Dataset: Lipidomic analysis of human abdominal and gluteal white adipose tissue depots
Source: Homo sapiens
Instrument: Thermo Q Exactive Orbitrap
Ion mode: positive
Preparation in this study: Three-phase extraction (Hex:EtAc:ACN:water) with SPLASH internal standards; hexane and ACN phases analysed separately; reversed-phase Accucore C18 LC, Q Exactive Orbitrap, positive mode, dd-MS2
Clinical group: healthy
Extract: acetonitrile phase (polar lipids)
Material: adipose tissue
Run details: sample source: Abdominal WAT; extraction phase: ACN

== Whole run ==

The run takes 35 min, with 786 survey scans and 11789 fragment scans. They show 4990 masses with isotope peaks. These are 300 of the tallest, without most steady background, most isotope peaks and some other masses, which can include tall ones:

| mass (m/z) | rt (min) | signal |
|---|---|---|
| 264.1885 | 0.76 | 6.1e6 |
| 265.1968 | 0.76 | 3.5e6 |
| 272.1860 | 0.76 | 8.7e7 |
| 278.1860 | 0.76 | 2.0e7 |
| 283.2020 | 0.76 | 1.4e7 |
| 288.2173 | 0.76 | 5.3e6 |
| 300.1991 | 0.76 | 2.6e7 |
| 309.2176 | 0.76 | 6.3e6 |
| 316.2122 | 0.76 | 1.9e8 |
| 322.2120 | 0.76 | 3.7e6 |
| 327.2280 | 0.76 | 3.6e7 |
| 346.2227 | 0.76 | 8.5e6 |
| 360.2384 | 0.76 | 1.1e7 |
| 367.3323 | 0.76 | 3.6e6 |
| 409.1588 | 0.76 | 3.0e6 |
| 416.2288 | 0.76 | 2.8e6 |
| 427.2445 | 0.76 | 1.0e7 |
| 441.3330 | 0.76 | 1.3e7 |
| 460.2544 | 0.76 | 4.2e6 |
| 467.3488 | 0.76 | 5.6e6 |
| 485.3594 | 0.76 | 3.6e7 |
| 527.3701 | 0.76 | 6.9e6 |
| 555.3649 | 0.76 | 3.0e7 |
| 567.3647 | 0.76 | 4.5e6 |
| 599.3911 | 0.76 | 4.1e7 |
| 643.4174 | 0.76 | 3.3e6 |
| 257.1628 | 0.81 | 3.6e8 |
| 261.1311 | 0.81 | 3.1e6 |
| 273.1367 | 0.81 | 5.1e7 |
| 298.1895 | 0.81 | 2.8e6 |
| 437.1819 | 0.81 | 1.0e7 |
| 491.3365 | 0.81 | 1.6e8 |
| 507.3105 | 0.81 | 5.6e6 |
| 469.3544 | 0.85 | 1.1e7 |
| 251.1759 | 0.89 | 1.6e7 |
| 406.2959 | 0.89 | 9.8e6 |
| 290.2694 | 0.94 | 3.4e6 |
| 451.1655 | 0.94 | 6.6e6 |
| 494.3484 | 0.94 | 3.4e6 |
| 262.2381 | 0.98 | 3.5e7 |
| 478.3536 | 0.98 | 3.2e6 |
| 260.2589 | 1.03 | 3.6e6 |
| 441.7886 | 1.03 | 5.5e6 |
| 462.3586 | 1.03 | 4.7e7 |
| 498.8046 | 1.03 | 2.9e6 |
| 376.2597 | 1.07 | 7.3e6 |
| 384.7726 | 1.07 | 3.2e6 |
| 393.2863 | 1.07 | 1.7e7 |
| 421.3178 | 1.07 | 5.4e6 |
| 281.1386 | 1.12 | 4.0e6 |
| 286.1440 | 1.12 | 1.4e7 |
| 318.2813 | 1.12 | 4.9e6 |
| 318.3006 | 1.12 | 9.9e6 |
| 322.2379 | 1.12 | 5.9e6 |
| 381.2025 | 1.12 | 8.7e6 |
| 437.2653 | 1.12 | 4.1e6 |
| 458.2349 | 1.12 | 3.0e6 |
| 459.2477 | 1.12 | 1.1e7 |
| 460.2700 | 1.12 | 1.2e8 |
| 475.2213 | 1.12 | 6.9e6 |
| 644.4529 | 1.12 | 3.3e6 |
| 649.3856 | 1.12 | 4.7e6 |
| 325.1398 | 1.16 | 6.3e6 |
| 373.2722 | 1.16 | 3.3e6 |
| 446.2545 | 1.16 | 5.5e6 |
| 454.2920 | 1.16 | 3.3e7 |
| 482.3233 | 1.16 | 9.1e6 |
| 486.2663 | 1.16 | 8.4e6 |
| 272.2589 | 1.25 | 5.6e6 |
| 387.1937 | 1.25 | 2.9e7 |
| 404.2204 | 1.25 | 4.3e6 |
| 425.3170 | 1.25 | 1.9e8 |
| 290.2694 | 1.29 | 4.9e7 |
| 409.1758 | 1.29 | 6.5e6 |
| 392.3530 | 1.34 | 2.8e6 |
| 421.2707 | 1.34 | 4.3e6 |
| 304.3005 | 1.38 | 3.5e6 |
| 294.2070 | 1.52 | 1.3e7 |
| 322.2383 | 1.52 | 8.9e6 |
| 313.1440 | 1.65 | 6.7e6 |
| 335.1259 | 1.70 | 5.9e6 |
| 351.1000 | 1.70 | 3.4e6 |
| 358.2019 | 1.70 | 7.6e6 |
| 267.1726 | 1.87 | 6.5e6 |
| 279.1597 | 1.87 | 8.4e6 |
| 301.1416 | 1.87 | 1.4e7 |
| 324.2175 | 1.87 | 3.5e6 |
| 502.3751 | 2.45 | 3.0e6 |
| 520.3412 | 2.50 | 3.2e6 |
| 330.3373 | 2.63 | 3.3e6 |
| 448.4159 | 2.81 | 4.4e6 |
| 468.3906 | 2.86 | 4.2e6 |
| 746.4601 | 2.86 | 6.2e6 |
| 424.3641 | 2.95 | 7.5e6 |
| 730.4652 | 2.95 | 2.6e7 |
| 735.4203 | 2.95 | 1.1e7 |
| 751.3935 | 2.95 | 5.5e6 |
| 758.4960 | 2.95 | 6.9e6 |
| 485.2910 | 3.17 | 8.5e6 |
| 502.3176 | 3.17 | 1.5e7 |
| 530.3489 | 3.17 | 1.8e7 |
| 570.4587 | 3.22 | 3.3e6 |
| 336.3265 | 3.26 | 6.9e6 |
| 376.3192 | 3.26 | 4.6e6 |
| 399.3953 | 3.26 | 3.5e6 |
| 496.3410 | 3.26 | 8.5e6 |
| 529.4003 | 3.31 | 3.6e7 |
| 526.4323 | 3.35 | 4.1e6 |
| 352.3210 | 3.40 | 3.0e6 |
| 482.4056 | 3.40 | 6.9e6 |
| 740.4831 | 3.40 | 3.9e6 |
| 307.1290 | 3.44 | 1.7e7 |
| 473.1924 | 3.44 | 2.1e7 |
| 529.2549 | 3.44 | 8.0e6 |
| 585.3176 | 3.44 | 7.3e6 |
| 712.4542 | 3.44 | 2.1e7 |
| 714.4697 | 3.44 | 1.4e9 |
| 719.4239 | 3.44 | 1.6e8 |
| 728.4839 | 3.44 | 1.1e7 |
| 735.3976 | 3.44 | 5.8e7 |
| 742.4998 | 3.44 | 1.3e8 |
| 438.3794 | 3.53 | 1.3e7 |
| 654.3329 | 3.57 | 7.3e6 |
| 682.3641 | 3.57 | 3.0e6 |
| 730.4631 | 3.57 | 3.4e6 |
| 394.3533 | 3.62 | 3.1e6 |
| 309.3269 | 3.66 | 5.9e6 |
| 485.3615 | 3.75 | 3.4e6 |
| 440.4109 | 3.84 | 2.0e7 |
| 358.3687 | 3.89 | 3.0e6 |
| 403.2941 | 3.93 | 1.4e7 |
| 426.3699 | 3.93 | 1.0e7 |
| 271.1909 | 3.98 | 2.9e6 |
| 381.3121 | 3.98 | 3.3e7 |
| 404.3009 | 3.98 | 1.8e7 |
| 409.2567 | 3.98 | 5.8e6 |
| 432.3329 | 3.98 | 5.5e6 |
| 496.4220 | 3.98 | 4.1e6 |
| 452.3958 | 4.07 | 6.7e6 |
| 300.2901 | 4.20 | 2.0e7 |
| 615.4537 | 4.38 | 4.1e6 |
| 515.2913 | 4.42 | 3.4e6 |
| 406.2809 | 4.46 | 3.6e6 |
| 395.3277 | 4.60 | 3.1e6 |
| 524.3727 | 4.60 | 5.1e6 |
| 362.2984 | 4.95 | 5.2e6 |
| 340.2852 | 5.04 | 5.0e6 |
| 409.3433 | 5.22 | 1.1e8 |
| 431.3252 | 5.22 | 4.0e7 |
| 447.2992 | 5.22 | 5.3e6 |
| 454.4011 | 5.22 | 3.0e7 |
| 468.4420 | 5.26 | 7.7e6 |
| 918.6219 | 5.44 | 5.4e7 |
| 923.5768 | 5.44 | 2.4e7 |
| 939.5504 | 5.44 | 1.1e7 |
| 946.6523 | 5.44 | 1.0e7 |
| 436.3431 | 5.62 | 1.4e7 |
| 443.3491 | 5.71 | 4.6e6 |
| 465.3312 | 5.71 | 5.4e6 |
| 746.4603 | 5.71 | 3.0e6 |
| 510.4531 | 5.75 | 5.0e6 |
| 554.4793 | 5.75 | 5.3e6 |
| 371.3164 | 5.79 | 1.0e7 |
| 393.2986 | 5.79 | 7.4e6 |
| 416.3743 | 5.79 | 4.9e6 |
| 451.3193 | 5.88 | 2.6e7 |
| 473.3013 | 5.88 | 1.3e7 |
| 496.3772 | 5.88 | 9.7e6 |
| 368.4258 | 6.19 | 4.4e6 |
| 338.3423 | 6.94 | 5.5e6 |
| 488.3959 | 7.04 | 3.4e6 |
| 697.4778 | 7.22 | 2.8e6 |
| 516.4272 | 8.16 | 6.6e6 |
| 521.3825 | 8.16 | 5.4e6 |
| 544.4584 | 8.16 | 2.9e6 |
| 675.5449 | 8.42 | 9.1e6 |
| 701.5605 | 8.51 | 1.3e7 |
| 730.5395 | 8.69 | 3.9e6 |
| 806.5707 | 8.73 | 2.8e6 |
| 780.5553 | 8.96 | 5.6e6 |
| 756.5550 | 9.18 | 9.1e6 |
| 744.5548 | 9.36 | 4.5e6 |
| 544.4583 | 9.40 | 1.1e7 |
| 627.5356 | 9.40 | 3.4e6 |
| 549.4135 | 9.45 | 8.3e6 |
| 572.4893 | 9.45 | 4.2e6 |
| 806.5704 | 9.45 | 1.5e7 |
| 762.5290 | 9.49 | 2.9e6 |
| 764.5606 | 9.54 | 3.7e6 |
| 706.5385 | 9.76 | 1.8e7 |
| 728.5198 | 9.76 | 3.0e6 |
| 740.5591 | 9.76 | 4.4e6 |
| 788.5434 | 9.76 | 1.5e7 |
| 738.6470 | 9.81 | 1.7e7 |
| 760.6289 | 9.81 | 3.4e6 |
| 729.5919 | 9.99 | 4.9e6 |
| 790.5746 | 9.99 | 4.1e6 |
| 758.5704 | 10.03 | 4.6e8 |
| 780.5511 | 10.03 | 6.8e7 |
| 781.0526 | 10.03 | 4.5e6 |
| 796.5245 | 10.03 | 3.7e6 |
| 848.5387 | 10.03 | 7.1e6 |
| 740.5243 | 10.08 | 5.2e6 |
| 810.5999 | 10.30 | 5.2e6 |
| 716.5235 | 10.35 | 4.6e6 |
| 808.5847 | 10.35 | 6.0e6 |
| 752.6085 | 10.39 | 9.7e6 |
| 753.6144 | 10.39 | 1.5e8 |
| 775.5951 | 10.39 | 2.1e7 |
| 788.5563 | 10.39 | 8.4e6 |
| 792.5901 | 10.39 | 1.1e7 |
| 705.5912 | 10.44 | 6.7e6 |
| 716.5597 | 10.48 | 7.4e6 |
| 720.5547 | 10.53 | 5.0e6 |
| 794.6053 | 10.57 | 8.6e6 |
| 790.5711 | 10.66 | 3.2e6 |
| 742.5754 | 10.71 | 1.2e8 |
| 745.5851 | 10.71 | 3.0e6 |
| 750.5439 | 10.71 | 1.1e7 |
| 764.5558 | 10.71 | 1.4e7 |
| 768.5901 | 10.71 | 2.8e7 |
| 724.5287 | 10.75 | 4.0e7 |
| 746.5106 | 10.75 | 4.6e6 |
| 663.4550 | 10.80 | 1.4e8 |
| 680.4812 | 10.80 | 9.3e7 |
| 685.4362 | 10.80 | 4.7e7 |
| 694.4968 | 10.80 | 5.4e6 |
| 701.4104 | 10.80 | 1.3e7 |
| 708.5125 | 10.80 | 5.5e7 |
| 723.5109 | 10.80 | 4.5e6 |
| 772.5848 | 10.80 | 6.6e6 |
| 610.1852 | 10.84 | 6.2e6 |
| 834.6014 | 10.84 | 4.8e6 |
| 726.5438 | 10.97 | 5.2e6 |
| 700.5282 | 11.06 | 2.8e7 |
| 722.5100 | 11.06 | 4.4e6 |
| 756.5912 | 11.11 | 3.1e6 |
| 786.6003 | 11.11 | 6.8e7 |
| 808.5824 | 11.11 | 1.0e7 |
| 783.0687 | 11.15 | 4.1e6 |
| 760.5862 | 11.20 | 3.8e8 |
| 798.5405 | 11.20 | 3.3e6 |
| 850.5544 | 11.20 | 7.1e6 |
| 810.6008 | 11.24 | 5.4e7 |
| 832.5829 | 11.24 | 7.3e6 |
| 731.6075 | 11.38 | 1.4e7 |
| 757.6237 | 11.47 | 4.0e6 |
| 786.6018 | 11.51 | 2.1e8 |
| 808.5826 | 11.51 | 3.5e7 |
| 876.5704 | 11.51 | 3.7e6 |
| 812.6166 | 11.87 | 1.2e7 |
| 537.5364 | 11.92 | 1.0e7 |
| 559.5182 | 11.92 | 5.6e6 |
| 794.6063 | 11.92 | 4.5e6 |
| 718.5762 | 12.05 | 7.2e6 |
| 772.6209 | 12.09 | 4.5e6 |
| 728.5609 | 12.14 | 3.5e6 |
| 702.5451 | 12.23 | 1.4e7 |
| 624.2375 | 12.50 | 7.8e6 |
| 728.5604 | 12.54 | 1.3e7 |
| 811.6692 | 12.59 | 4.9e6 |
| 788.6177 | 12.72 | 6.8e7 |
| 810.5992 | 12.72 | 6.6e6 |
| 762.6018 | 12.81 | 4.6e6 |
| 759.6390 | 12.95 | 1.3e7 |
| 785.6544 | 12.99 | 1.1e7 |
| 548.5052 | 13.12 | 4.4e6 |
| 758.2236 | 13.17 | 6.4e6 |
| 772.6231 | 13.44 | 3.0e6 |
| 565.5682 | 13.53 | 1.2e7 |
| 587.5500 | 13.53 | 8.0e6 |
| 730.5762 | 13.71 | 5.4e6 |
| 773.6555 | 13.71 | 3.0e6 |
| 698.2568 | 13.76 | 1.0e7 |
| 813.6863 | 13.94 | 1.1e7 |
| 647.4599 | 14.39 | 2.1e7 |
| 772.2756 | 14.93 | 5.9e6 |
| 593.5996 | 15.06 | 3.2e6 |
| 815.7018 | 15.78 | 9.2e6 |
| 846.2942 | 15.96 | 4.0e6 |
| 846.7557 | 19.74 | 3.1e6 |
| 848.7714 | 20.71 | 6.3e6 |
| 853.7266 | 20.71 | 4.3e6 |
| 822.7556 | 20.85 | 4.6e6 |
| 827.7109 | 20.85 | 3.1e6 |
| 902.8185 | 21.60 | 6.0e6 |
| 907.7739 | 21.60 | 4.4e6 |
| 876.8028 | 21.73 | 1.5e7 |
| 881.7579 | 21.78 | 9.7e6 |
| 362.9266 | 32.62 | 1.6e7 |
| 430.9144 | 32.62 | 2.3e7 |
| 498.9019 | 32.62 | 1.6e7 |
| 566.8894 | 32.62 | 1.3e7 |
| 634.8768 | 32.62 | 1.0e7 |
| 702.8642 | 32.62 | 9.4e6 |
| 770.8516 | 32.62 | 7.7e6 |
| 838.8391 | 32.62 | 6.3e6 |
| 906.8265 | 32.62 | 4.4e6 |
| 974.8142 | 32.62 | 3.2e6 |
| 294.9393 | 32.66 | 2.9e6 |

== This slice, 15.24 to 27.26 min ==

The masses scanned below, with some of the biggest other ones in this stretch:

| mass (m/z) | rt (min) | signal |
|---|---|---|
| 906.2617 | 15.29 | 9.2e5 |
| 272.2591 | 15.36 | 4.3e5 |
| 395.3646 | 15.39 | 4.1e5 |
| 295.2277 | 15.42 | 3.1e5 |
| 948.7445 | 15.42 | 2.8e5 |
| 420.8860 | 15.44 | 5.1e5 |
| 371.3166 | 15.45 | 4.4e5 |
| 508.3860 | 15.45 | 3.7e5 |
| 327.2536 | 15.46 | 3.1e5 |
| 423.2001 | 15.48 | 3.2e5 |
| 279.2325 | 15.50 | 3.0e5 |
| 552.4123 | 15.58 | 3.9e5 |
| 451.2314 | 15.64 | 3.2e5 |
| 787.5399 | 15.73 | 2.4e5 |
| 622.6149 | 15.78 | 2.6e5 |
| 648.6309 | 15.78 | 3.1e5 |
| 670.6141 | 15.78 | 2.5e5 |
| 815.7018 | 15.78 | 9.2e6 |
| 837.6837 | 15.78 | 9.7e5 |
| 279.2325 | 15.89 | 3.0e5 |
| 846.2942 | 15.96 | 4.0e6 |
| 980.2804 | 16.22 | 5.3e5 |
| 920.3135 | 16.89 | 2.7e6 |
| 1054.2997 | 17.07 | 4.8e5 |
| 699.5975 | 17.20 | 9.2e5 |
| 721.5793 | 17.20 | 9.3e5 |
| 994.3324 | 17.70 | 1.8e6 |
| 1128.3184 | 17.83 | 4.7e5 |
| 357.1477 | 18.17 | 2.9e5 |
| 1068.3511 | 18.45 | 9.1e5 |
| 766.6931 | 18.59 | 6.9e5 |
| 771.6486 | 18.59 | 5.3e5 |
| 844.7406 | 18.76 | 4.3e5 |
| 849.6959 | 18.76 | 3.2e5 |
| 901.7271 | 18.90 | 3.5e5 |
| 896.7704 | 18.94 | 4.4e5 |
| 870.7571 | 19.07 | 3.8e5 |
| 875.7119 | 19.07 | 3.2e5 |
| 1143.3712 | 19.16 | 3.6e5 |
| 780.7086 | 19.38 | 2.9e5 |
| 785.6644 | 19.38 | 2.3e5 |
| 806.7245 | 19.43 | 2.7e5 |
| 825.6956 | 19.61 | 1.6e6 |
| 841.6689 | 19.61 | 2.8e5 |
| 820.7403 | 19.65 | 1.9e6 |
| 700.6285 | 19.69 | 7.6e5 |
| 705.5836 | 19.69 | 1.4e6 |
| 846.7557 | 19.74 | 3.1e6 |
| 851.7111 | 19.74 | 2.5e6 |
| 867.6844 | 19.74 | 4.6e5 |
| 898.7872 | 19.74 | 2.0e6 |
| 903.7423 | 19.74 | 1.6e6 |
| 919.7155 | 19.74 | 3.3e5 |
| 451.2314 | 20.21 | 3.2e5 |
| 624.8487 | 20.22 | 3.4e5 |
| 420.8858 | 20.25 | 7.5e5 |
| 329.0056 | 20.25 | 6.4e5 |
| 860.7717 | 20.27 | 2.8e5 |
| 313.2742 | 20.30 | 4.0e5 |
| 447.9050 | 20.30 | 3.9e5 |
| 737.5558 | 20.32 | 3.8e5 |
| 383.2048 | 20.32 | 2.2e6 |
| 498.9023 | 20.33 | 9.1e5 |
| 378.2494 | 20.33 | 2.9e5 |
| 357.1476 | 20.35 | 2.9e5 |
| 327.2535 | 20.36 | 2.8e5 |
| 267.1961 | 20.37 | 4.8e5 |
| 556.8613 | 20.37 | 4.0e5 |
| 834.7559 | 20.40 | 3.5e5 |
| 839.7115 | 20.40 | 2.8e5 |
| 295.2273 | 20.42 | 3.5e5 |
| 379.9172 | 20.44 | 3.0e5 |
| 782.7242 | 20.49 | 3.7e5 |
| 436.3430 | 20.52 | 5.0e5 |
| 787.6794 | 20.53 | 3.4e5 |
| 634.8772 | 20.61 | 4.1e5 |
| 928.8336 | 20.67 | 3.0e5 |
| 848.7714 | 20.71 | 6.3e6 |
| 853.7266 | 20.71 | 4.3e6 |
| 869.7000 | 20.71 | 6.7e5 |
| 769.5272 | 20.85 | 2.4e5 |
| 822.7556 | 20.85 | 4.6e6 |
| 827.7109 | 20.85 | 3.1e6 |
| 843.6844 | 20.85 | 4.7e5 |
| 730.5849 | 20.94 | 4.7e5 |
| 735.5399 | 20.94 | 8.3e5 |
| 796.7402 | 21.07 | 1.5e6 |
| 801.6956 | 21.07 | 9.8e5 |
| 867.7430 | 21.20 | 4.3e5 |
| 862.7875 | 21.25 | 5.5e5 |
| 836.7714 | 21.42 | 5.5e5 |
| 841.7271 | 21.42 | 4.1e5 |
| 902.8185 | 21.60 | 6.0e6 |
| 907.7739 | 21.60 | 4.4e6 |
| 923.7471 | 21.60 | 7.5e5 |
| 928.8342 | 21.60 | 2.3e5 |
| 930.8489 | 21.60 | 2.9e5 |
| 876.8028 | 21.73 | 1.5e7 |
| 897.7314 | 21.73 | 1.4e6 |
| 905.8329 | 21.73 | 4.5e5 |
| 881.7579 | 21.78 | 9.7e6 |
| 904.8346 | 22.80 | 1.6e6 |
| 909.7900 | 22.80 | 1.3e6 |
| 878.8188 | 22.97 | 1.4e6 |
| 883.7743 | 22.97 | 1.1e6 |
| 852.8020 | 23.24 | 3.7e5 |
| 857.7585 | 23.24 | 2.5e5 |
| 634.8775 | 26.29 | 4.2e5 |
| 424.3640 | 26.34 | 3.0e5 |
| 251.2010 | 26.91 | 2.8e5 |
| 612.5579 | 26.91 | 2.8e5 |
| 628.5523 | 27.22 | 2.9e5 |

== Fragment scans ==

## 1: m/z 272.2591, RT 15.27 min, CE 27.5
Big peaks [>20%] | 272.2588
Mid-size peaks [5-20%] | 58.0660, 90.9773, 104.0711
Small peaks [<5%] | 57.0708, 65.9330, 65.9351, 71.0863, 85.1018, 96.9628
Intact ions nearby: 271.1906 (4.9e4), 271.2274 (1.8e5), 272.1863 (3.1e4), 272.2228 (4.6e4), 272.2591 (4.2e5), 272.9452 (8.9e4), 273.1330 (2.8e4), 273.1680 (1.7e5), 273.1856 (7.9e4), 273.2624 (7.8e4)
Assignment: [M+H]+ of C16H33NO2; probably 2-(Dodecyldimethylammonio)acetate, CCCCCCCCCCCC[N+](C)(C)CC(=O)[O-] or a near isomer.
Peak assignments:
272.2588 = precursor
104.0711 = C4H10NO2+
85.1018 = C6H13+
71.0863 = C5H11+
58.0660 = C3H8N+
57.0708 = C4H9+

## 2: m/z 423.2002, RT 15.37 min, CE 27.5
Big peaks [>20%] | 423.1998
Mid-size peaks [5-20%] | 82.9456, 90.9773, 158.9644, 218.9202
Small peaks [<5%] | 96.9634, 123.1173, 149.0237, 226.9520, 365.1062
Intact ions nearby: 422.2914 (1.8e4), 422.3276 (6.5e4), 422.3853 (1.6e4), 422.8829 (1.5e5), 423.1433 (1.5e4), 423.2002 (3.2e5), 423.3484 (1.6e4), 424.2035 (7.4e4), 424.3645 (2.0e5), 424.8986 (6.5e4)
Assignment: The ion is C20H32NaO8+. This ion alone may not settle the call.

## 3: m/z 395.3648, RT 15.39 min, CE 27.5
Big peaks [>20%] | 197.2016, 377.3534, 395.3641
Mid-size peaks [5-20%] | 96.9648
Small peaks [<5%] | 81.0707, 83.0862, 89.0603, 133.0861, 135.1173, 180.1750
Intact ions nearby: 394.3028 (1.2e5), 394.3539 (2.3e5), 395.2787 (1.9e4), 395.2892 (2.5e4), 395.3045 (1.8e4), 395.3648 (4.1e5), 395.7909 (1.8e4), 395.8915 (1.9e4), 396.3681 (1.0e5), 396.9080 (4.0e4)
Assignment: Tentative composition C24H47N2O2+.
Structure candidates for C24H46N2O2 [M+H]+, most likely first:
1,14-diazacyclohexacosane-2,15-dione, O=C1CCCCCCCCCCCNC(=O)CCCCCCCCCCCN1 (35%)
other (65%)
Peak assignments:
395.3641 = precursor
377.3534 = C24H45N2O+
197.2016 = C12H25N2+
180.1750 = C12H22N+
135.1173 = C10H15+
83.0862 = C6H11+
81.0707 = C6H9+

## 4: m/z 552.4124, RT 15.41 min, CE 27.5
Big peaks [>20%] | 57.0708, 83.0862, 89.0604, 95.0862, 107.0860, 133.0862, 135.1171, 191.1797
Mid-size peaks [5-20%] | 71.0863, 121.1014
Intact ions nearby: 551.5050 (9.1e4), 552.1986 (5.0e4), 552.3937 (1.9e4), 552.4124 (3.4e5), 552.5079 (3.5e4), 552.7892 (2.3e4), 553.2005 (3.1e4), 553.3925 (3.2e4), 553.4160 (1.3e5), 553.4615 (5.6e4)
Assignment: Tentative composition C28H58NO9+.
Peak assignments:
191.1797 = C14H23+
135.1171 = C10H15+
133.0862 = C6H13O3+
121.1014 = C9H13+
107.0860 = C8H11+
95.0862 = C7H11+
89.0604 = C4H9O2+
83.0862 = C6H11+
71.0863 = C5H11+
57.0708 = C4H9+

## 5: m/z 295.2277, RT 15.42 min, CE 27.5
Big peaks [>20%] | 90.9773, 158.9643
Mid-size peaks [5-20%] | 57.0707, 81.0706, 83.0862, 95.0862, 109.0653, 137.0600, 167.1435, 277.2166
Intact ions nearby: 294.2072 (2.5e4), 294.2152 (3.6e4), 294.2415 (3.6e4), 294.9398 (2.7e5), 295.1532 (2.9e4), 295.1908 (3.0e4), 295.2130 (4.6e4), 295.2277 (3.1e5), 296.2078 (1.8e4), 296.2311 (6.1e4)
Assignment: Ion C18H31O3+, likely [M+H]+ of C18H30O3; structure open. Much of the strong signal is not assigned to this ion. The spectrum may be mixed.

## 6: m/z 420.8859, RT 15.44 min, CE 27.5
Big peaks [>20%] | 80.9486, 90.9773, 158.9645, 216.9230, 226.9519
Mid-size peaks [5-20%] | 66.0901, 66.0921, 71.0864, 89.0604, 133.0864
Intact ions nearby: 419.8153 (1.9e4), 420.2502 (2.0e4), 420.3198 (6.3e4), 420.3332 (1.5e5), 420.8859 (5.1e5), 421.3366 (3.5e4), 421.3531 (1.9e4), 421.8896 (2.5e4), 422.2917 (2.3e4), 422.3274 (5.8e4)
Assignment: Likely inorganic or metal-containing ion.

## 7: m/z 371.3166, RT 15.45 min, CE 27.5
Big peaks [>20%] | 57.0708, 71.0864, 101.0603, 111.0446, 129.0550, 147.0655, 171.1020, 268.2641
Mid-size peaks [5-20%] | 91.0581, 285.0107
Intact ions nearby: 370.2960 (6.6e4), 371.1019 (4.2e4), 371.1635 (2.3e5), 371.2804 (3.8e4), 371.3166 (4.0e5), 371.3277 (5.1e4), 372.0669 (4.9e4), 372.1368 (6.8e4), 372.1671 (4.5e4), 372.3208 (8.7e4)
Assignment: Tentatively Di(2-ethylhexyl) adipate, CCCCC(CC)COC(=O)CCCCC(=O)OCC(CC)CCCC (C22H42O4, [M+H]+). Class: Fatty Acyls. The spectrum may be mixed.
Structure candidates for C22H42O4 [M+H]+, most likely first:
Di(2-ethylhexyl) adipate, CCCCC(CC)COC(=O)CCCCC(=O)OCC(CC)CCCC (68%)
Dioctyl adipate, CCCCCCCCOC(=O)CCCCC(=O)OCCCCCCCC (8%)
other (24%)
Peak assignments:
171.1020 = C9H15O3+
147.0655 = C6H11O4+
129.0550 = C6H9O3+
111.0446 = C6H7O2+
101.0603 = C5H9O2+
71.0864 = C5H11+
57.0708 = C4H9+

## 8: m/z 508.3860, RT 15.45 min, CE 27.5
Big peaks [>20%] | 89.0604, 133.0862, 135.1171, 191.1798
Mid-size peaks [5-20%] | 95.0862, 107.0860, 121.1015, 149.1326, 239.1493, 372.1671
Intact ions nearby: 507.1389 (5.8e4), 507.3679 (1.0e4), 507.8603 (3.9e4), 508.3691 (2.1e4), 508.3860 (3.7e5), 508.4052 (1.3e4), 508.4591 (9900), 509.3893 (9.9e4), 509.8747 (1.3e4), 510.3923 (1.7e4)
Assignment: Ion C26H54NO8+, likely [M+NH4]+ of C26H50O8; structure open.
Peak assignments:
239.1493 = C10H23O6+
191.1798 = C14H23+
149.1326 = C11H17+
135.1171 = C10H15+
133.0862 = C6H13O3+
121.1015 = C9H13+
107.0860 = C8H11+
95.0862 = C7H11+
89.0604 = C4H9O2+

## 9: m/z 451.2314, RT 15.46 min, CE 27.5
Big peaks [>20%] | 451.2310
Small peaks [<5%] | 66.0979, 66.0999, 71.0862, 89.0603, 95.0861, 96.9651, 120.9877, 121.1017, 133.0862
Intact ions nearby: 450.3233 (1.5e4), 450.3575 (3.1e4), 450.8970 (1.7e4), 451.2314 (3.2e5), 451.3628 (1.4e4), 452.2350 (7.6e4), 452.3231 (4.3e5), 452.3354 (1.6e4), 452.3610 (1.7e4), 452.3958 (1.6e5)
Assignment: The ion is C22H36NaO8+. This ion alone may not settle the call.

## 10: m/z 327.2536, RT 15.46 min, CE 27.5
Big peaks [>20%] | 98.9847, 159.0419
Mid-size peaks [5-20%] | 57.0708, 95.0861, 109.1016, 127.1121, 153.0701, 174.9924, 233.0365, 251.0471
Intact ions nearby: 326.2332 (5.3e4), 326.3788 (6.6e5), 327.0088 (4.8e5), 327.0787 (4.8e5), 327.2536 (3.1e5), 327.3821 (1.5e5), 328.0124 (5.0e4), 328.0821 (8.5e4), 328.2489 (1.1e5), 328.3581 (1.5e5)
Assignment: The ion is C19H35O4+. May be an in-source fragment. The spectrum may be mixed.

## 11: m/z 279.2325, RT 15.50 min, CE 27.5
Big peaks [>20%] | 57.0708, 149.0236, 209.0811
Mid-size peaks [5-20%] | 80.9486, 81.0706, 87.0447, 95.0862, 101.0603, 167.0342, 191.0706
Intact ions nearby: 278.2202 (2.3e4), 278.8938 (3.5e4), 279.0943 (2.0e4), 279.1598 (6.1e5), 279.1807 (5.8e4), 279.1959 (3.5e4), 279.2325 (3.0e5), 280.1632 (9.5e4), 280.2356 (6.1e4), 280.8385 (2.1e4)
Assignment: The ion is C18H31O2+. This ion alone may not settle the call. Much of the strong signal is not assigned to this ion. The spectrum may be mixed.

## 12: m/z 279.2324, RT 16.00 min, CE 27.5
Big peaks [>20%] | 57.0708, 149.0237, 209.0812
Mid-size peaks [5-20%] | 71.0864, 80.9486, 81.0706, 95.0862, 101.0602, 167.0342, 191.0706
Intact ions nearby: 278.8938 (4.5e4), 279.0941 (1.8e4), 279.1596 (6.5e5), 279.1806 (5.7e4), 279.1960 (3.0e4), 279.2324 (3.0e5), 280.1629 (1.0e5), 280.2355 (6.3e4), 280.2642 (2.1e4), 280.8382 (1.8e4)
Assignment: The ion is C18H31O2+. This ion alone may not settle the call. Much of the strong signal is not assigned to this ion. The spectrum may be mixed.

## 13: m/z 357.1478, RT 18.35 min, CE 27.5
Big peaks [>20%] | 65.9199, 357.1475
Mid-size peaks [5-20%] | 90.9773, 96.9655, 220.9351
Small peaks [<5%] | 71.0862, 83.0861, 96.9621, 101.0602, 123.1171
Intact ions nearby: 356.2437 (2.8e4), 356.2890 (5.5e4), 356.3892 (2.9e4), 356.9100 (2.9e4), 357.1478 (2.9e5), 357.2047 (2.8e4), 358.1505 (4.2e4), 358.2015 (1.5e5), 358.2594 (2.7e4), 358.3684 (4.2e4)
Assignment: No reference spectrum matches. No formula scored well. Low-mass fragments fit 123.1171 C9H15+, 101.0602 C5H9O2+, 83.0861 C6H11+, 71.0862 C5H11+.

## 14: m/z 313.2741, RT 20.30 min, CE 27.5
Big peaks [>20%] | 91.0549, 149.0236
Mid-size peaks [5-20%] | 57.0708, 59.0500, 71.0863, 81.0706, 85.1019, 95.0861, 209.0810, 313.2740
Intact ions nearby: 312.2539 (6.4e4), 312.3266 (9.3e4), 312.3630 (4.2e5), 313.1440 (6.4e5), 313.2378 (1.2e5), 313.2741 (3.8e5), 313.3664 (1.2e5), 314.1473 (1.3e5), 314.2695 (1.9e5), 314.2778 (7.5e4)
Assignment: A weak lead: MG 16:0, C19H38O4, [M+H-H2O]+. The spectrum may be mixed.
Peak assignments:
313.2740 = precursor
95.0861 = C7H11+
91.0549 = C7H7+
85.1019 = C6H13+
81.0706 = C6H9+
71.0863 = C5H11+
59.0500 = C3H7O+
57.0708 = C4H9+

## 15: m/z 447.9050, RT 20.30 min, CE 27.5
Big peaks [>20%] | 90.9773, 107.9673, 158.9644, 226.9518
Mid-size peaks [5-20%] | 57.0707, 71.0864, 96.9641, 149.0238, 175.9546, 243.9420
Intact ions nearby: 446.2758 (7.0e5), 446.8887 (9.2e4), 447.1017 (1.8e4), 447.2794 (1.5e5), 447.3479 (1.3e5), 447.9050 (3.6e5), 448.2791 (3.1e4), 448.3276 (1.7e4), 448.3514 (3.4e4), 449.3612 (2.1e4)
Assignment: Likely inorganic or metal-containing ion.

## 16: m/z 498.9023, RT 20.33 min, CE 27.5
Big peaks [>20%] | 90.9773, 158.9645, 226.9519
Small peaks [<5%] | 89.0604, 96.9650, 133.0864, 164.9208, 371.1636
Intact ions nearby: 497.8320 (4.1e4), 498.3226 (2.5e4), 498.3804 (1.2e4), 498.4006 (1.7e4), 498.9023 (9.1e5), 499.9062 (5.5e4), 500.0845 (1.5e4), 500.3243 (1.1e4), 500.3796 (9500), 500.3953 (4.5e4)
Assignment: Likely salt cluster ion.

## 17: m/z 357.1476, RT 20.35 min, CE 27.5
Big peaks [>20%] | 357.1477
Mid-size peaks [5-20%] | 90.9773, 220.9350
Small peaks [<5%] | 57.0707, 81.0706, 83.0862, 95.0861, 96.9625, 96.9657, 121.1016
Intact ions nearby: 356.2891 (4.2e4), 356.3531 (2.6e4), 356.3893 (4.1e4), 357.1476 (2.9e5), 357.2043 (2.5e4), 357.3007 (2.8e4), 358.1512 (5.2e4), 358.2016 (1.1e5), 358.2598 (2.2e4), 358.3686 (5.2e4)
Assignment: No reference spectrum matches. No formula scored well. Low-mass fragments fit 121.1016 C9H13+, 95.0861 C7H11+, 83.0862 C6H11+, 81.0706 C6H9+.

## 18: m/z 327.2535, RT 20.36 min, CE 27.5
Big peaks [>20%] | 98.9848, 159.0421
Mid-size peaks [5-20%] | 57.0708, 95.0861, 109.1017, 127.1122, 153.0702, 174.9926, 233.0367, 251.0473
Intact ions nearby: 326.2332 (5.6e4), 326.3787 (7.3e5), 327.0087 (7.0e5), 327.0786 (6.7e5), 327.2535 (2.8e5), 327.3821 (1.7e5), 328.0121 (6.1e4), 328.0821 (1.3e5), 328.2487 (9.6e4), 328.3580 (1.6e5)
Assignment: The ion is C19H35O4+. May be an in-source fragment. The spectrum may be mixed.

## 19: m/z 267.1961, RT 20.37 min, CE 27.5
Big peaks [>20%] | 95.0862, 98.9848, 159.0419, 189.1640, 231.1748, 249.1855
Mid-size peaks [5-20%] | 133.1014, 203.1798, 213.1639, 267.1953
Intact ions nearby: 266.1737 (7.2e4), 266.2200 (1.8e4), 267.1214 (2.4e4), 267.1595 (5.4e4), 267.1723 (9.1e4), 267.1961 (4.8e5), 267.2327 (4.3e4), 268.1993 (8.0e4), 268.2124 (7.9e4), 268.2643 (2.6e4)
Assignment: The ion is C16H27O3+.
Peak assignments:
267.1953 = precursor
249.1855 = C16H25O2+
231.1748 = C16H23O+
213.1639 = C16H21+
203.1798 = C15H23+
189.1640 = C14H21+
133.1014 = C10H13+
95.0862 = C7H11+

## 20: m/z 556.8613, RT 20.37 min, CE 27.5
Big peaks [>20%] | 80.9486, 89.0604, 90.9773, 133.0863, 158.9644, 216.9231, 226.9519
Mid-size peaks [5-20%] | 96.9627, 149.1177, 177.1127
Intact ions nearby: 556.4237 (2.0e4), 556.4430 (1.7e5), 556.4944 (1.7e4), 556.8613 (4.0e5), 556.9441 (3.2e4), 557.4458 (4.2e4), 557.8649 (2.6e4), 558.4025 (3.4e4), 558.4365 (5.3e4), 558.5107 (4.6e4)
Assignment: Likely inorganic or metal-containing ion.

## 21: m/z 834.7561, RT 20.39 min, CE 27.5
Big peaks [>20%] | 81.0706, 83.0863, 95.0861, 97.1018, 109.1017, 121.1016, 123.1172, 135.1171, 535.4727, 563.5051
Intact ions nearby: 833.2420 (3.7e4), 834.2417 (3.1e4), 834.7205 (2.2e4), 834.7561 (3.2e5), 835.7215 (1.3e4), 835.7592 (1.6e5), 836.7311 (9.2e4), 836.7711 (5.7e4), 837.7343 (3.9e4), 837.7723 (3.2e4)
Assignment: Lipid: TG 49:2 (C52H96O6, [M+NH4]+). Only the total of carbons and double bonds is known.
Peak assignments:
563.5051 = C36H67O4+
535.4727 = C34H63O4+
135.1171 = C10H15+
123.1172 = C9H15+
121.1016 = C9H13+
109.1017 = C8H13+
97.1018 = C7H13+
95.0861 = C7H11+
83.0863 = C6H11+
81.0706 = C6H9+

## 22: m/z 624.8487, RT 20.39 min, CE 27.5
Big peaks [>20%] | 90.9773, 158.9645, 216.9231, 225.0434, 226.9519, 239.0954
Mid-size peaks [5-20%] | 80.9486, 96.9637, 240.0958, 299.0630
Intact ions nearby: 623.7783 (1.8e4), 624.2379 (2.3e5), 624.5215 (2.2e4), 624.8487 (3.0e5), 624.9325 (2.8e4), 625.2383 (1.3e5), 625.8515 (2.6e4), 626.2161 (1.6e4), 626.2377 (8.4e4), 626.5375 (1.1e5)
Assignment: Likely inorganic or metal-containing ion.

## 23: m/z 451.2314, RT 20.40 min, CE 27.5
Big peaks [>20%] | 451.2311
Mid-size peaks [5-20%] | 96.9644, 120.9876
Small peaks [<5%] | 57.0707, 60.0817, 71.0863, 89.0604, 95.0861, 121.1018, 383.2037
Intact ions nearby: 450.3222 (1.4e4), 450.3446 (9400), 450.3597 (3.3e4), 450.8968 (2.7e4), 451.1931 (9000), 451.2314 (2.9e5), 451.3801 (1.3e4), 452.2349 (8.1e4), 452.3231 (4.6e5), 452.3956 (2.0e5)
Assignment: The ion is C22H36NaO8+. This ion alone may not settle the call.

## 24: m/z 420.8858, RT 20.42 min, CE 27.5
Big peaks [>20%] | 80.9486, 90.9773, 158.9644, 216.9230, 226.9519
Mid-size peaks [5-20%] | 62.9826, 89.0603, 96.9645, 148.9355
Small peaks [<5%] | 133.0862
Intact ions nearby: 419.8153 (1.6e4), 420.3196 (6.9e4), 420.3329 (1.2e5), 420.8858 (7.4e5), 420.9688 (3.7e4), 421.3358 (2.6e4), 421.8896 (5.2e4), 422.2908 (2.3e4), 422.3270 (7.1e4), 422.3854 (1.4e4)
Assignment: Likely inorganic or metal-containing ion.

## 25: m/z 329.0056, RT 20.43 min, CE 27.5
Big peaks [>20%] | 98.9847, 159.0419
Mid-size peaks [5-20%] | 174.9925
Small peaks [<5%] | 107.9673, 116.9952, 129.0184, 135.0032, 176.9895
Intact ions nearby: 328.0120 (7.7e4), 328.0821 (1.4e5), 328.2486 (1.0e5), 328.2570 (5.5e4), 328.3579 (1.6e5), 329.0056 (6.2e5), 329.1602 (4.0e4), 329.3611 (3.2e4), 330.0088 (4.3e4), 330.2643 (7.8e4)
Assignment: Tentative composition C9H19Cl3O4P+. The selected precursor is its M+2 isotope peak.

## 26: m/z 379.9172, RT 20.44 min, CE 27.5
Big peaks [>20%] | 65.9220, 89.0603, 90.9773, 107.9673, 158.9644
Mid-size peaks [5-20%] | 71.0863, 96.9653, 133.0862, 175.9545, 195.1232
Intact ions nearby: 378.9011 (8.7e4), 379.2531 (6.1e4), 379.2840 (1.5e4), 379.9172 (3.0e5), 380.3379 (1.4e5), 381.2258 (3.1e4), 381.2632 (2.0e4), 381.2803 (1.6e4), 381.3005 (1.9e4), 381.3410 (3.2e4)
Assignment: Likely salt cluster ion: C4H4NO11Na6+.

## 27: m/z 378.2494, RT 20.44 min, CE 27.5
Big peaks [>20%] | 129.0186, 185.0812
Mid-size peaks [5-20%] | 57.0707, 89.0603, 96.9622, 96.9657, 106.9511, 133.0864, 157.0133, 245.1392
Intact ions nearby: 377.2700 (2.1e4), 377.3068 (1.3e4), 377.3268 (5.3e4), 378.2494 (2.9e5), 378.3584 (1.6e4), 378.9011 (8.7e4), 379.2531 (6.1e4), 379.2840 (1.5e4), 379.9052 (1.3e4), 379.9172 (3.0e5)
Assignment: [M+NH4]+ of C18H32O7, probably Tributyl citrate, CCCCOC(=O)CC(O)(CC(=O)OCCCC)C(=O)OCCCC. Class: Carboxylic acids and derivatives.
Structure candidates for C18H32O7 [M+NH4]+, most likely first:
Tributyl citrate, CCCCOC(=O)CC(O)(CC(=O)OCCCC)C(=O)OCCCC (71%)
tris(2-methylpropyl) 2-hydroxypropane-1,2,3-tricarboxylate, CC(C)COC(=O)CC(O)(CC(=O)OCC(C)C)C(=O)OCC(C)C (5%)
dibutyl 2-(1-butylperoxyethenyl)-2-hydroxybutanedioate, C=C(OOCCCC)C(O)(CC(=O)OCCCC)C(=O)OCCCC (3%)
other (21%)
Peak assignments:
245.1392 = C12H21O5+ from *C(O)(CC(=O)OCCCC)C(=O)OCCCC
185.0812 = C9H13O4+
157.0133 = C6H5O5+
133.0864 = C6H13O3+
129.0186 = C5H5O4+
89.0603 = C4H9O2+
57.0707 = C4H9+ from *CCCC

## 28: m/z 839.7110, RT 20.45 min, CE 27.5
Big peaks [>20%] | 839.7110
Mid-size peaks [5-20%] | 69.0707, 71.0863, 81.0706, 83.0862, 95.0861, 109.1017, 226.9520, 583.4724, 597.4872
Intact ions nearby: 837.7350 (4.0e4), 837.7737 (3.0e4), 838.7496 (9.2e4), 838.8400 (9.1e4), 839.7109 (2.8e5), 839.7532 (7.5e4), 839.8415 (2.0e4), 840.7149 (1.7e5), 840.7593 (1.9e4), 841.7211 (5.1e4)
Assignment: Elutes with scan 21, and the two masses fit one molecule, C52H96O6, as [M+NH4]+ there and [M+Na]+ here. That would make the ion C52H96NaO6+.
Peak assignments:
839.7110 = precursor
597.4872 = C37H66NaO4+
583.4724 = C36H64NaO4+
109.1017 = C8H13+
95.0861 = C7H11+
83.0862 = C6H11+
81.0706 = C6H9+
71.0863 = C5H11+
69.0707 = C5H9+

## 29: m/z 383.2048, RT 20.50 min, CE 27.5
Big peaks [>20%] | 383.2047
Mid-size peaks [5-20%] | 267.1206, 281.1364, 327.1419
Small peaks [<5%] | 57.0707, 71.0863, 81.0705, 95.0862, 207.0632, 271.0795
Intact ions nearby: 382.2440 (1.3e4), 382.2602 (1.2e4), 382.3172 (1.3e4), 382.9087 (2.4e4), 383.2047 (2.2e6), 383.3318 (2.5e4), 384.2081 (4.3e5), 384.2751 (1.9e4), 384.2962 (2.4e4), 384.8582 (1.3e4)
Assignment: [M+Na]+ of C18H32O7, probably Tributyl citrate, CCCCOC(=O)CC(O)(CC(=O)OCCCC)C(=O)OCCCC.
Structure candidates for C18H32O7 [M+Na]+, most likely first:
Tributyl citrate, CCCCOC(=O)CC(O)(CC(=O)OCCCC)C(=O)OCCCC (89%)
tris(2-methylpropyl) 2-hydroxypropane-1,2,3-tricarboxylate, CC(C)COC(=O)CC(O)(CC(=O)OCC(C)C)C(=O)OCC(C)C (6%)
other (5%)
Peak assignments:
383.2047 = precursor
327.1419 = C14H24NaO7+
281.1364 = C13H22NaO5+
271.0795 = C10H16NaO7+
267.1206 = C12H20NaO5+
207.0632 = C9H12NaO4+
95.0862 = C7H11+
81.0705 = C6H9+
71.0863 = C5H11+
57.0707 = C4H9+ from *CCCC

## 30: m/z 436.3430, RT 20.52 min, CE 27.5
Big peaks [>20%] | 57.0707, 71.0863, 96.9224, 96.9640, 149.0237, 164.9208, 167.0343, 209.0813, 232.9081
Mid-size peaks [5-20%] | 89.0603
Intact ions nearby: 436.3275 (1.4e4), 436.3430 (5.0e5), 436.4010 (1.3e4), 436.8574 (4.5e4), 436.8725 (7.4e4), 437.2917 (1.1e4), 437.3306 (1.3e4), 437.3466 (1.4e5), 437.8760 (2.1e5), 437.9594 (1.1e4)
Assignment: [M+NH4]+ of C26H42O4; a weak lead is Diisononyl phthalate, CC(C)CCCCCCOC(=O)c1ccccc1C(=O)OCCCCCCC(C)C or something close to it.
Structure candidates for C26H42O4 [M+NH4]+, most likely first:
Diisononyl phthalate, CC(C)CCCCCCOC(=O)c1ccccc1C(=O)OCCCCCCC(C)C (26%)
3-O-pentadecyl 1-O-propyl benzene-1,3-dicarboxylate, CCCCCCCCCCCCCCCOC(=O)c1cccc(C(=O)OCCC)c1 (3%)
Dinonyl phthalate, CCCCCCCCCOC(=O)c1ccccc1C(=O)OCCCCCCCCC (3%)
Octyl decyl phthalate, CCCCCCCCCCOC(=O)c1ccccc1C(=O)OCCCCCCCC (3%)
other (65%)
Peak assignments:
209.0813 = C11H13O4+
167.0343 = C8H7O4+
149.0237 = C8H5O3+
71.0863 = C5H11+
57.0707 = C4H9+

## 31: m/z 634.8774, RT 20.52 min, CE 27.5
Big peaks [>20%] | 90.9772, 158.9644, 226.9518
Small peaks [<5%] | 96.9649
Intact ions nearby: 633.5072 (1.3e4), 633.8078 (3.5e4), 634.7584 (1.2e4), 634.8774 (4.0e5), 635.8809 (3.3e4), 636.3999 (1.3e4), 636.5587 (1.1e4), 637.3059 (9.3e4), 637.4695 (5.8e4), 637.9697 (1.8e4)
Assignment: Likely salt cluster ion.

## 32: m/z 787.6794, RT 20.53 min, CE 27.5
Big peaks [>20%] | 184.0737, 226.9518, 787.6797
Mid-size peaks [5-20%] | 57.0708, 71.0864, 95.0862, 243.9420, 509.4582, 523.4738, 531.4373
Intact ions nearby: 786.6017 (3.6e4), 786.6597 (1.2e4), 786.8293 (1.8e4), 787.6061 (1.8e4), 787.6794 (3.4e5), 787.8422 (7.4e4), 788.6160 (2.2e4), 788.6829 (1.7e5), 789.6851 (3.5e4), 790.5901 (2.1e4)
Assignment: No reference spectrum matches. No formula scored well. Low-mass fragments fit 95.0862 C7H11+, 71.0864 C5H11+.

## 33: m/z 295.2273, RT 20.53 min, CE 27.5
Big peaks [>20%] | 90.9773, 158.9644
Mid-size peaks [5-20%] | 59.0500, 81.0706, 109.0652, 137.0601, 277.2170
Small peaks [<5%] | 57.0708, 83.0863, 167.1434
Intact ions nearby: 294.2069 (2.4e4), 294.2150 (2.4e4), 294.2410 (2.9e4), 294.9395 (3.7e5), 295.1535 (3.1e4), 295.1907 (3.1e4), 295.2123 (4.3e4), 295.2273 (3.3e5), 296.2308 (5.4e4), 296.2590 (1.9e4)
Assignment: Ion C18H31O3+, likely [M+H]+ of C18H30O3; structure open. Much of the strong signal is not assigned to this ion. The spectrum may be mixed.

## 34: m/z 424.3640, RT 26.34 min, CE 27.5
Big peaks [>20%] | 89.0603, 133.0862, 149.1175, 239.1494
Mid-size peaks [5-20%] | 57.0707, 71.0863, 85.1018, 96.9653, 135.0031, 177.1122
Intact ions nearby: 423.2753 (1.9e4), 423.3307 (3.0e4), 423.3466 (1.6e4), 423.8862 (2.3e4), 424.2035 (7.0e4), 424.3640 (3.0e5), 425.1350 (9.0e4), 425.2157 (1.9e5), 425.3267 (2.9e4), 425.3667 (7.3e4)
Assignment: [M+NH4]+ of C22H46O6; probably Laureth-5, CCCCCCCCCCCCOCCOCCOCCOCCOCCO or a near isomer. Class: Organooxygen compounds.
Structure candidates for C22H46O6 [M+NH4]+, most likely first:
Laureth-5, CCCCCCCCCCCCOCCOCCOCCOCCOCCO (28%)
CCCCCCCCCCC(C)OCCOCCOCCOCCOCCO (11%)
other (61%)
Peak assignments:
239.1494 = C10H23O6+
149.1175 = C7H17O3+
85.1018 = C6H13+
71.0863 = C5H11+
57.0707 = C4H9+

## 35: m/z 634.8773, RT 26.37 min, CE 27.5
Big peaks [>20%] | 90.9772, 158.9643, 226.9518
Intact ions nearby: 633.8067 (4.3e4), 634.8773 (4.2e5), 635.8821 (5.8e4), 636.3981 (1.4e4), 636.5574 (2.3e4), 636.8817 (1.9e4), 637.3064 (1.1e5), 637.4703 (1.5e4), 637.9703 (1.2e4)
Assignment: Likely salt cluster ion.

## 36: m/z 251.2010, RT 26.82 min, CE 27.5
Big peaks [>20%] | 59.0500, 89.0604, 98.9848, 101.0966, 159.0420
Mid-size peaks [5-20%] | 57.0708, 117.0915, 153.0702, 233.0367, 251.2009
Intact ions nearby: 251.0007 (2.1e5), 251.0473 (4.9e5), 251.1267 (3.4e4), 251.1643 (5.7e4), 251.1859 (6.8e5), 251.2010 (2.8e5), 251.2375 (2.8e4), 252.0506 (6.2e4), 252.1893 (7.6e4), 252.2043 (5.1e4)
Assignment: Ion C16H27O2+, likely [M+H]+ of C16H26O2; structure open. The spectrum may be mixed.

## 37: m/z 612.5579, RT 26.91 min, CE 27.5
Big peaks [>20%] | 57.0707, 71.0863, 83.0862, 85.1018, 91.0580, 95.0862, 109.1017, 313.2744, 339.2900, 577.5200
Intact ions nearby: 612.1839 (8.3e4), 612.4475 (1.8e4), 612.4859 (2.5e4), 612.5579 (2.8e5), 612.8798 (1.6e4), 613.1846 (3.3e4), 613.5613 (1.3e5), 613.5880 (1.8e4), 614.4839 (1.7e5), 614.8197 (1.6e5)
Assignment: Tentative composition C37H74NO5+. Class: Glycerolipids.
Peak assignments:
577.5200 = C37H69O4+
339.2900 = C21H39O3+
313.2744 = C19H37O3+
109.1017 = C8H13+
95.0862 = C7H11+
85.1018 = C6H13+
83.0862 = C6H11+
71.0863 = C5H11+
57.0707 = C4H9+

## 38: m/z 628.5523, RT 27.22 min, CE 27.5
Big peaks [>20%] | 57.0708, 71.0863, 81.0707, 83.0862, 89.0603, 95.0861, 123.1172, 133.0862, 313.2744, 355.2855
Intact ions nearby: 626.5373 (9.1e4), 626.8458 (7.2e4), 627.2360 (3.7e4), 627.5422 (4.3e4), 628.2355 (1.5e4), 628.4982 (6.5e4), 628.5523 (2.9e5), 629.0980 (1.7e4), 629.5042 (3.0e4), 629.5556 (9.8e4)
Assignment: Tentative composition C37H74NO6+.
Peak assignments:
355.2855 = C21H39O4+
313.2744 = C19H37O3+
123.1172 = C9H15+
95.0861 = C7H11+
83.0862 = C6H11+
81.0707 = C6H9+
71.0863 = C5H11+
57.0708 = C4H9+

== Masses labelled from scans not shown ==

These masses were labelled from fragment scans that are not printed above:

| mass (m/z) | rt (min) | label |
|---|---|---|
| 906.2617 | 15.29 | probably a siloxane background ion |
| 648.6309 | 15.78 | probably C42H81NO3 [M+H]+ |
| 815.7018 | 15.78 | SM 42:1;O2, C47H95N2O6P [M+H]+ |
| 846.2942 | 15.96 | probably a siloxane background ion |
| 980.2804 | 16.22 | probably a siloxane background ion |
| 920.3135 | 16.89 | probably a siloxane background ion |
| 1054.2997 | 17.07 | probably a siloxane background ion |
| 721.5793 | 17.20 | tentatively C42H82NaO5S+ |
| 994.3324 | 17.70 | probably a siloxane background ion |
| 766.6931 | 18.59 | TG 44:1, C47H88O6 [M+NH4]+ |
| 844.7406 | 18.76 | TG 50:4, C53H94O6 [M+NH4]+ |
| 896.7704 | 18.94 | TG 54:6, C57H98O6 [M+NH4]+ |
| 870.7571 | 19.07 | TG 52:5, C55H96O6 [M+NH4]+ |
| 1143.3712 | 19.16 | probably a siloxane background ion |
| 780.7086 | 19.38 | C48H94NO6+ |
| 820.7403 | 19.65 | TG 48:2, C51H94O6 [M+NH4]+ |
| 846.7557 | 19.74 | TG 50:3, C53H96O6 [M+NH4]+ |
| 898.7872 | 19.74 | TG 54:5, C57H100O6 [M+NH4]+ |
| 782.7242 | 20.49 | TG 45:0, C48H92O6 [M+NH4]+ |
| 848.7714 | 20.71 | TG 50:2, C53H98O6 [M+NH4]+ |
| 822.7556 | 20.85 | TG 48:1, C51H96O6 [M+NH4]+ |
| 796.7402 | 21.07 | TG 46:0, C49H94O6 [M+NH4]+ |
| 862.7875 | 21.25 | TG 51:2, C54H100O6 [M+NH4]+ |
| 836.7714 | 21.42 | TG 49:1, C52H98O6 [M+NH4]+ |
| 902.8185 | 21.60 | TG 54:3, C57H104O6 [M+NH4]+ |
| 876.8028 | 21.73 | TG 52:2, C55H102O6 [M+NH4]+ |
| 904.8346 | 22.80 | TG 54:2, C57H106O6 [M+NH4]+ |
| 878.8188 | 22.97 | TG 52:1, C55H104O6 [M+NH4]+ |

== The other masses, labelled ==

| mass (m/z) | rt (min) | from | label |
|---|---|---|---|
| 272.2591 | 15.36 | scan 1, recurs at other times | likely 2-(Dodecyldimethylammonio)acetate or an isomer, C16H33NO2 [M+H]+, usually a lab contaminant (perhaps background, or a peak's tail) |
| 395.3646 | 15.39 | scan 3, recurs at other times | tentatively C24H47N2O2+ (perhaps background, or a peak's tail) |
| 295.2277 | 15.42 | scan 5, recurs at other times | probably C18H30O3 [M+H]+ (the spectrum may be mixed) (perhaps background, or a peak's tail) |
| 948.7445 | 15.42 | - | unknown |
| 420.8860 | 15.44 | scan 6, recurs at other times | probably an inorganic or metal-containing ion (perhaps background, or a peak's tail) |
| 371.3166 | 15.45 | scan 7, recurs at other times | tentatively Di(2-ethylhexyl) adipate, C22H42O4 [M+H]+ (the spectrum may be mixed), usually a lab contaminant (perhaps background, or a peak's tail) |
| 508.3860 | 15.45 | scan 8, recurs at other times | probably C26H50O8 [M+NH4]+ (perhaps background, or a peak's tail) |
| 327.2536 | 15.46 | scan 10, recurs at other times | probably C19H35O4+ (the spectrum may be mixed) (perhaps background, or a peak's tail) |
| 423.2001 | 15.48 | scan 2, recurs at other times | probably C20H32NaO8+ (perhaps background, or a peak's tail) |
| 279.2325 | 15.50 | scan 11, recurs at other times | probably C18H31O2+ (the spectrum may be mixed) (perhaps background, or a peak's tail) |
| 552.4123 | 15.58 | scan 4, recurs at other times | tentatively C28H58NO9+ (perhaps background, or a peak's tail) |
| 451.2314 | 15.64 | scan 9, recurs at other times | probably C22H36NaO8+ (perhaps background, or a peak's tail) |
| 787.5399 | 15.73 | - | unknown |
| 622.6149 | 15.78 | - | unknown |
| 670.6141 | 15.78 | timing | probably [M+Na]+ of the molecule that gives 648.6309 (C42H81NO3) |
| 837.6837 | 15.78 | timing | probably [M+Na]+ of the molecule that gives 815.7018 (SM 42:1;O2) |
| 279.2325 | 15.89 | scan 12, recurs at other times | probably C18H31O2+ (the spectrum may be mixed) (perhaps background, or a peak's tail) |
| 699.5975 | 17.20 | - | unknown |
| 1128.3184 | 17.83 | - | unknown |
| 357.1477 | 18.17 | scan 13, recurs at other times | unknown (perhaps background, or a peak's tail) |
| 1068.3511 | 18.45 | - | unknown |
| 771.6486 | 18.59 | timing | probably [M+Na]+ of the molecule that gives 766.6931 (TG 44:1) |
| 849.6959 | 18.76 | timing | probably [M+Na]+ of the molecule that gives 844.7406 (TG 50:4) |
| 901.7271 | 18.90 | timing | probably [M+Na]+ of the molecule that gives 896.7704 (TG 54:6) |
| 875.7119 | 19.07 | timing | probably [M+Na]+ of the molecule that gives 870.7571 (TG 52:5) |
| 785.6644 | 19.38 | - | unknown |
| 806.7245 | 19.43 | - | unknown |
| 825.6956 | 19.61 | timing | probably [M+Na]+ of the molecule that gives 820.7403 (TG 48:2) |
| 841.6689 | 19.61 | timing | probably [M+K]+ of the molecule that gives 820.7403 (TG 48:2) |
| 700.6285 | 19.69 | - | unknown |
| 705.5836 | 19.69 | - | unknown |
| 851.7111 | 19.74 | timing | probably [M+Na]+ of the molecule that gives 846.7557 (TG 50:3) |
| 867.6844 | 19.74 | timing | probably [M+K]+ of the molecule that gives 846.7557 (TG 50:3) |
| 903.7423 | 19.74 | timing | probably [M+Na]+ of the molecule that gives 898.7872 (TG 54:5) |
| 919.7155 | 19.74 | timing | probably [M+K]+ of the molecule that gives 898.7872 (TG 54:5) |
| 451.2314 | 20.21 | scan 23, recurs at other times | probably C22H36NaO8+ (perhaps background, or a peak's tail) |
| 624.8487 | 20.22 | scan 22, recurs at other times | probably an inorganic or metal-containing ion (perhaps background, or a peak's tail) |
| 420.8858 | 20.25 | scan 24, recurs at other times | probably an inorganic or metal-containing ion (perhaps background, or a peak's tail) |
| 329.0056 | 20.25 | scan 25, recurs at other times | perhaps an isotope peak of C9H19Cl3O4P+ (perhaps background, or a peak's tail) |
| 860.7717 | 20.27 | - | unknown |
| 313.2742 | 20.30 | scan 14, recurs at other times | tentatively MG 16:0, C19H38O4 [M+H-H2O]+ (the spectrum may be mixed) (perhaps background, or a peak's tail) |
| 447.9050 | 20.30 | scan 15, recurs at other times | probably an inorganic or metal-containing ion (perhaps background, or a peak's tail) |
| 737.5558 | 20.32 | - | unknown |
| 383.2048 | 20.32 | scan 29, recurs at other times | likely Tributyl citrate, C18H32O7 [M+Na]+, usually a lab contaminant (perhaps background, or a peak's tail) |
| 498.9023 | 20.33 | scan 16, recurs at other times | probably a salt cluster ion (perhaps background, or a peak's tail) |
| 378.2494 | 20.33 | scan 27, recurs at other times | likely Tributyl citrate, C18H32O7 [M+NH4]+, usually a lab contaminant (perhaps background, or a peak's tail) |
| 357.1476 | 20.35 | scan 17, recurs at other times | unknown (perhaps background, or a peak's tail) |
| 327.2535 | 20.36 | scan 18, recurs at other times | probably C19H35O4+ (the spectrum may be mixed) (perhaps background, or a peak's tail) |
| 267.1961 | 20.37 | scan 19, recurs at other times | C16H27O3+ (perhaps background, or a peak's tail) |
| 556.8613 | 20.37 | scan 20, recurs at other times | probably an inorganic or metal-containing ion (perhaps background, or a peak's tail) |
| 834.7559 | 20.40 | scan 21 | TG 49:2, C52H96O6 [M+NH4]+ |
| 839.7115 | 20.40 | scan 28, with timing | probably [M+Na]+ of the molecule that gives 834.7559 (TG 49:2) |
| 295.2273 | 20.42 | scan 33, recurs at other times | probably C18H30O3 [M+H]+ (the spectrum may be mixed) (perhaps background, or a peak's tail) |
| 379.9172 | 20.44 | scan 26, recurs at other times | probably a salt cluster ion (perhaps background, or a peak's tail) |
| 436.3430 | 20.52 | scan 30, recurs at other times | tentatively Diisononyl phthalate or an isomer, C26H42O4 [M+NH4]+, usually a lab contaminant (perhaps background, or a peak's tail) |
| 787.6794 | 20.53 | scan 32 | unknown |
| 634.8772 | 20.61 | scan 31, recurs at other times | probably a salt cluster ion (perhaps background, or a peak's tail) |
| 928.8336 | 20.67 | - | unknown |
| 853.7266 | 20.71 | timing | probably [M+Na]+ of the molecule that gives 848.7714 (TG 50:2) |
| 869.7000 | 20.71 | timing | probably [M+K]+ of the molecule that gives 848.7714 (TG 50:2) |
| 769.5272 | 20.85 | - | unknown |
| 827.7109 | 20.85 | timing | probably [M+Na]+ of the molecule that gives 822.7556 (TG 48:1) |
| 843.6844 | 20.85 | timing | probably [M+K]+ of the molecule that gives 822.7556 (TG 48:1) |
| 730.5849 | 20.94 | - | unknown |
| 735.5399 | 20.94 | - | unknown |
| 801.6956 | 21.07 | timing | probably [M+Na]+ of the molecule that gives 796.7402 (TG 46:0) |
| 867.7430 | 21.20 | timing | probably [M+Na]+ of the molecule that gives 862.7875 (TG 51:2) |
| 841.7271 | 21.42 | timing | probably [M+Na]+ of the molecule that gives 836.7714 (TG 49:1) |
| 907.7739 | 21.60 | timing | probably [M+Na]+ of the molecule that gives 902.8185 (TG 54:3) |
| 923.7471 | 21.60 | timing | probably [M+K]+ of the molecule that gives 902.8185 (TG 54:3) |
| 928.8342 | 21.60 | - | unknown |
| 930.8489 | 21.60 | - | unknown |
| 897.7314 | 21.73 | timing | probably [M+K]+ of the molecule that gives 876.8028 (TG 52:2) |
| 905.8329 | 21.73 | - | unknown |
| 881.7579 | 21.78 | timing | probably [M+Na]+ of the molecule that gives 876.8028 (TG 52:2) |
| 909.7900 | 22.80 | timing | probably [M+Na]+ of the molecule that gives 904.8346 (TG 54:2) |
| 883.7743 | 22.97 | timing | probably [M+Na]+ of the molecule that gives 878.8188 (TG 52:1) |
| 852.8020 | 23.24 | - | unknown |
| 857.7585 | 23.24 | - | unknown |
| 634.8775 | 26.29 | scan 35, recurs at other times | probably a salt cluster ion (perhaps background, or a peak's tail) |
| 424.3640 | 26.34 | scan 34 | likely Laureth-5 or an isomer, C22H46O6 [M+NH4]+, usually a lab contaminant |
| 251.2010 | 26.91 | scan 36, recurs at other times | probably C16H26O2 [M+H]+ (the spectrum may be mixed) (perhaps background, or a peak's tail) |
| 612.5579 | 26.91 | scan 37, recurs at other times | tentatively C37H74NO5+ (perhaps background, or a peak's tail) |
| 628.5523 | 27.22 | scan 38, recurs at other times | tentatively C37H74NO6+ (perhaps background, or a peak's tail) |

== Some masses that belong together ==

- At 15.78 min, 2 masses probably come from one molecule, SM 42:1;O2 (C47H95N2O6P): 815.7018 [M+H]+ and 837.6837 [M+Na]+.
- At 15.78 min, 2 masses probably come from one molecule, C42H81NO3: 648.6309 [M+H]+ and 670.6141 [M+Na]+.
- At 18.59 min, 2 masses probably come from one molecule, TG 44:1 (C47H88O6): 766.6931 [M+NH4]+ and 771.6486 [M+Na]+.
- At 18.76 min, 2 masses probably come from one molecule, TG 50:4 (C53H94O6): 844.7406 [M+NH4]+ and 849.6959 [M+Na]+.
- At 18.94 min, 2 masses probably come from one molecule, TG 54:6 (C57H98O6): 896.7704 [M+NH4]+ and 901.7271 [M+Na]+.
- At 19.07 min, 2 masses probably come from one molecule, TG 52:5 (C55H96O6): 870.7571 [M+NH4]+ and 875.7119 [M+Na]+.
- At 19.65 min, 3 masses probably come from one molecule, TG 48:2 (C51H94O6): 820.7403 [M+NH4]+, 825.6956 [M+Na]+ and 841.6689 [M+K]+.
- At 19.74 min, 3 masses probably come from one molecule, TG 50:3 (C53H96O6): 846.7557 [M+NH4]+, 851.7111 [M+Na]+ and 867.6844 [M+K]+.
- At 19.74 min, 3 masses probably come from one molecule, TG 54:5 (C57H100O6): 898.7872 [M+NH4]+, 903.7423 [M+Na]+ and 919.7155 [M+K]+.
- At 20.40 min, 2 masses probably come from one molecule, TG 49:2 (C52H96O6): 834.7559 [M+NH4]+ and 839.7115 [M+Na]+.
- At 20.71 min, 3 masses probably come from one molecule, TG 50:2 (C53H98O6): 848.7714 [M+NH4]+, 853.7266 [M+Na]+ and 869.7000 [M+K]+.
- At 20.85 min, 3 masses probably come from one molecule, TG 48:1 (C51H96O6): 822.7556 [M+NH4]+, 827.7109 [M+Na]+ and 843.6844 [M+K]+.
- At 21.07 min, 2 masses probably come from one molecule, TG 46:0 (C49H94O6): 796.7402 [M+NH4]+ and 801.6956 [M+Na]+.
- At 21.25 min, 2 masses probably come from one molecule, TG 51:2 (C54H100O6): 862.7875 [M+NH4]+ and 867.7430 [M+Na]+.
- At 21.42 min, 2 masses probably come from one molecule, TG 49:1 (C52H98O6): 836.7714 [M+NH4]+ and 841.7271 [M+Na]+.
- At 21.60 min, 3 masses probably come from one molecule, TG 54:3 (C57H104O6): 902.8185 [M+NH4]+, 907.7739 [M+Na]+ and 923.7471 [M+K]+.
- At 21.73 min, 3 masses probably come from one molecule, TG 52:2 (C55H102O6): 876.8028 [M+NH4]+, 881.7579 [M+Na]+ and 897.7314 [M+K]+.
- At 22.80 min, 2 masses probably come from one molecule, TG 54:2 (C57H106O6): 904.8346 [M+NH4]+ and 909.7900 [M+Na]+.
- At 22.97 min, 2 masses probably come from one molecule, TG 52:1 (C55H104O6): 878.8188 [M+NH4]+ and 883.7743 [M+Na]+.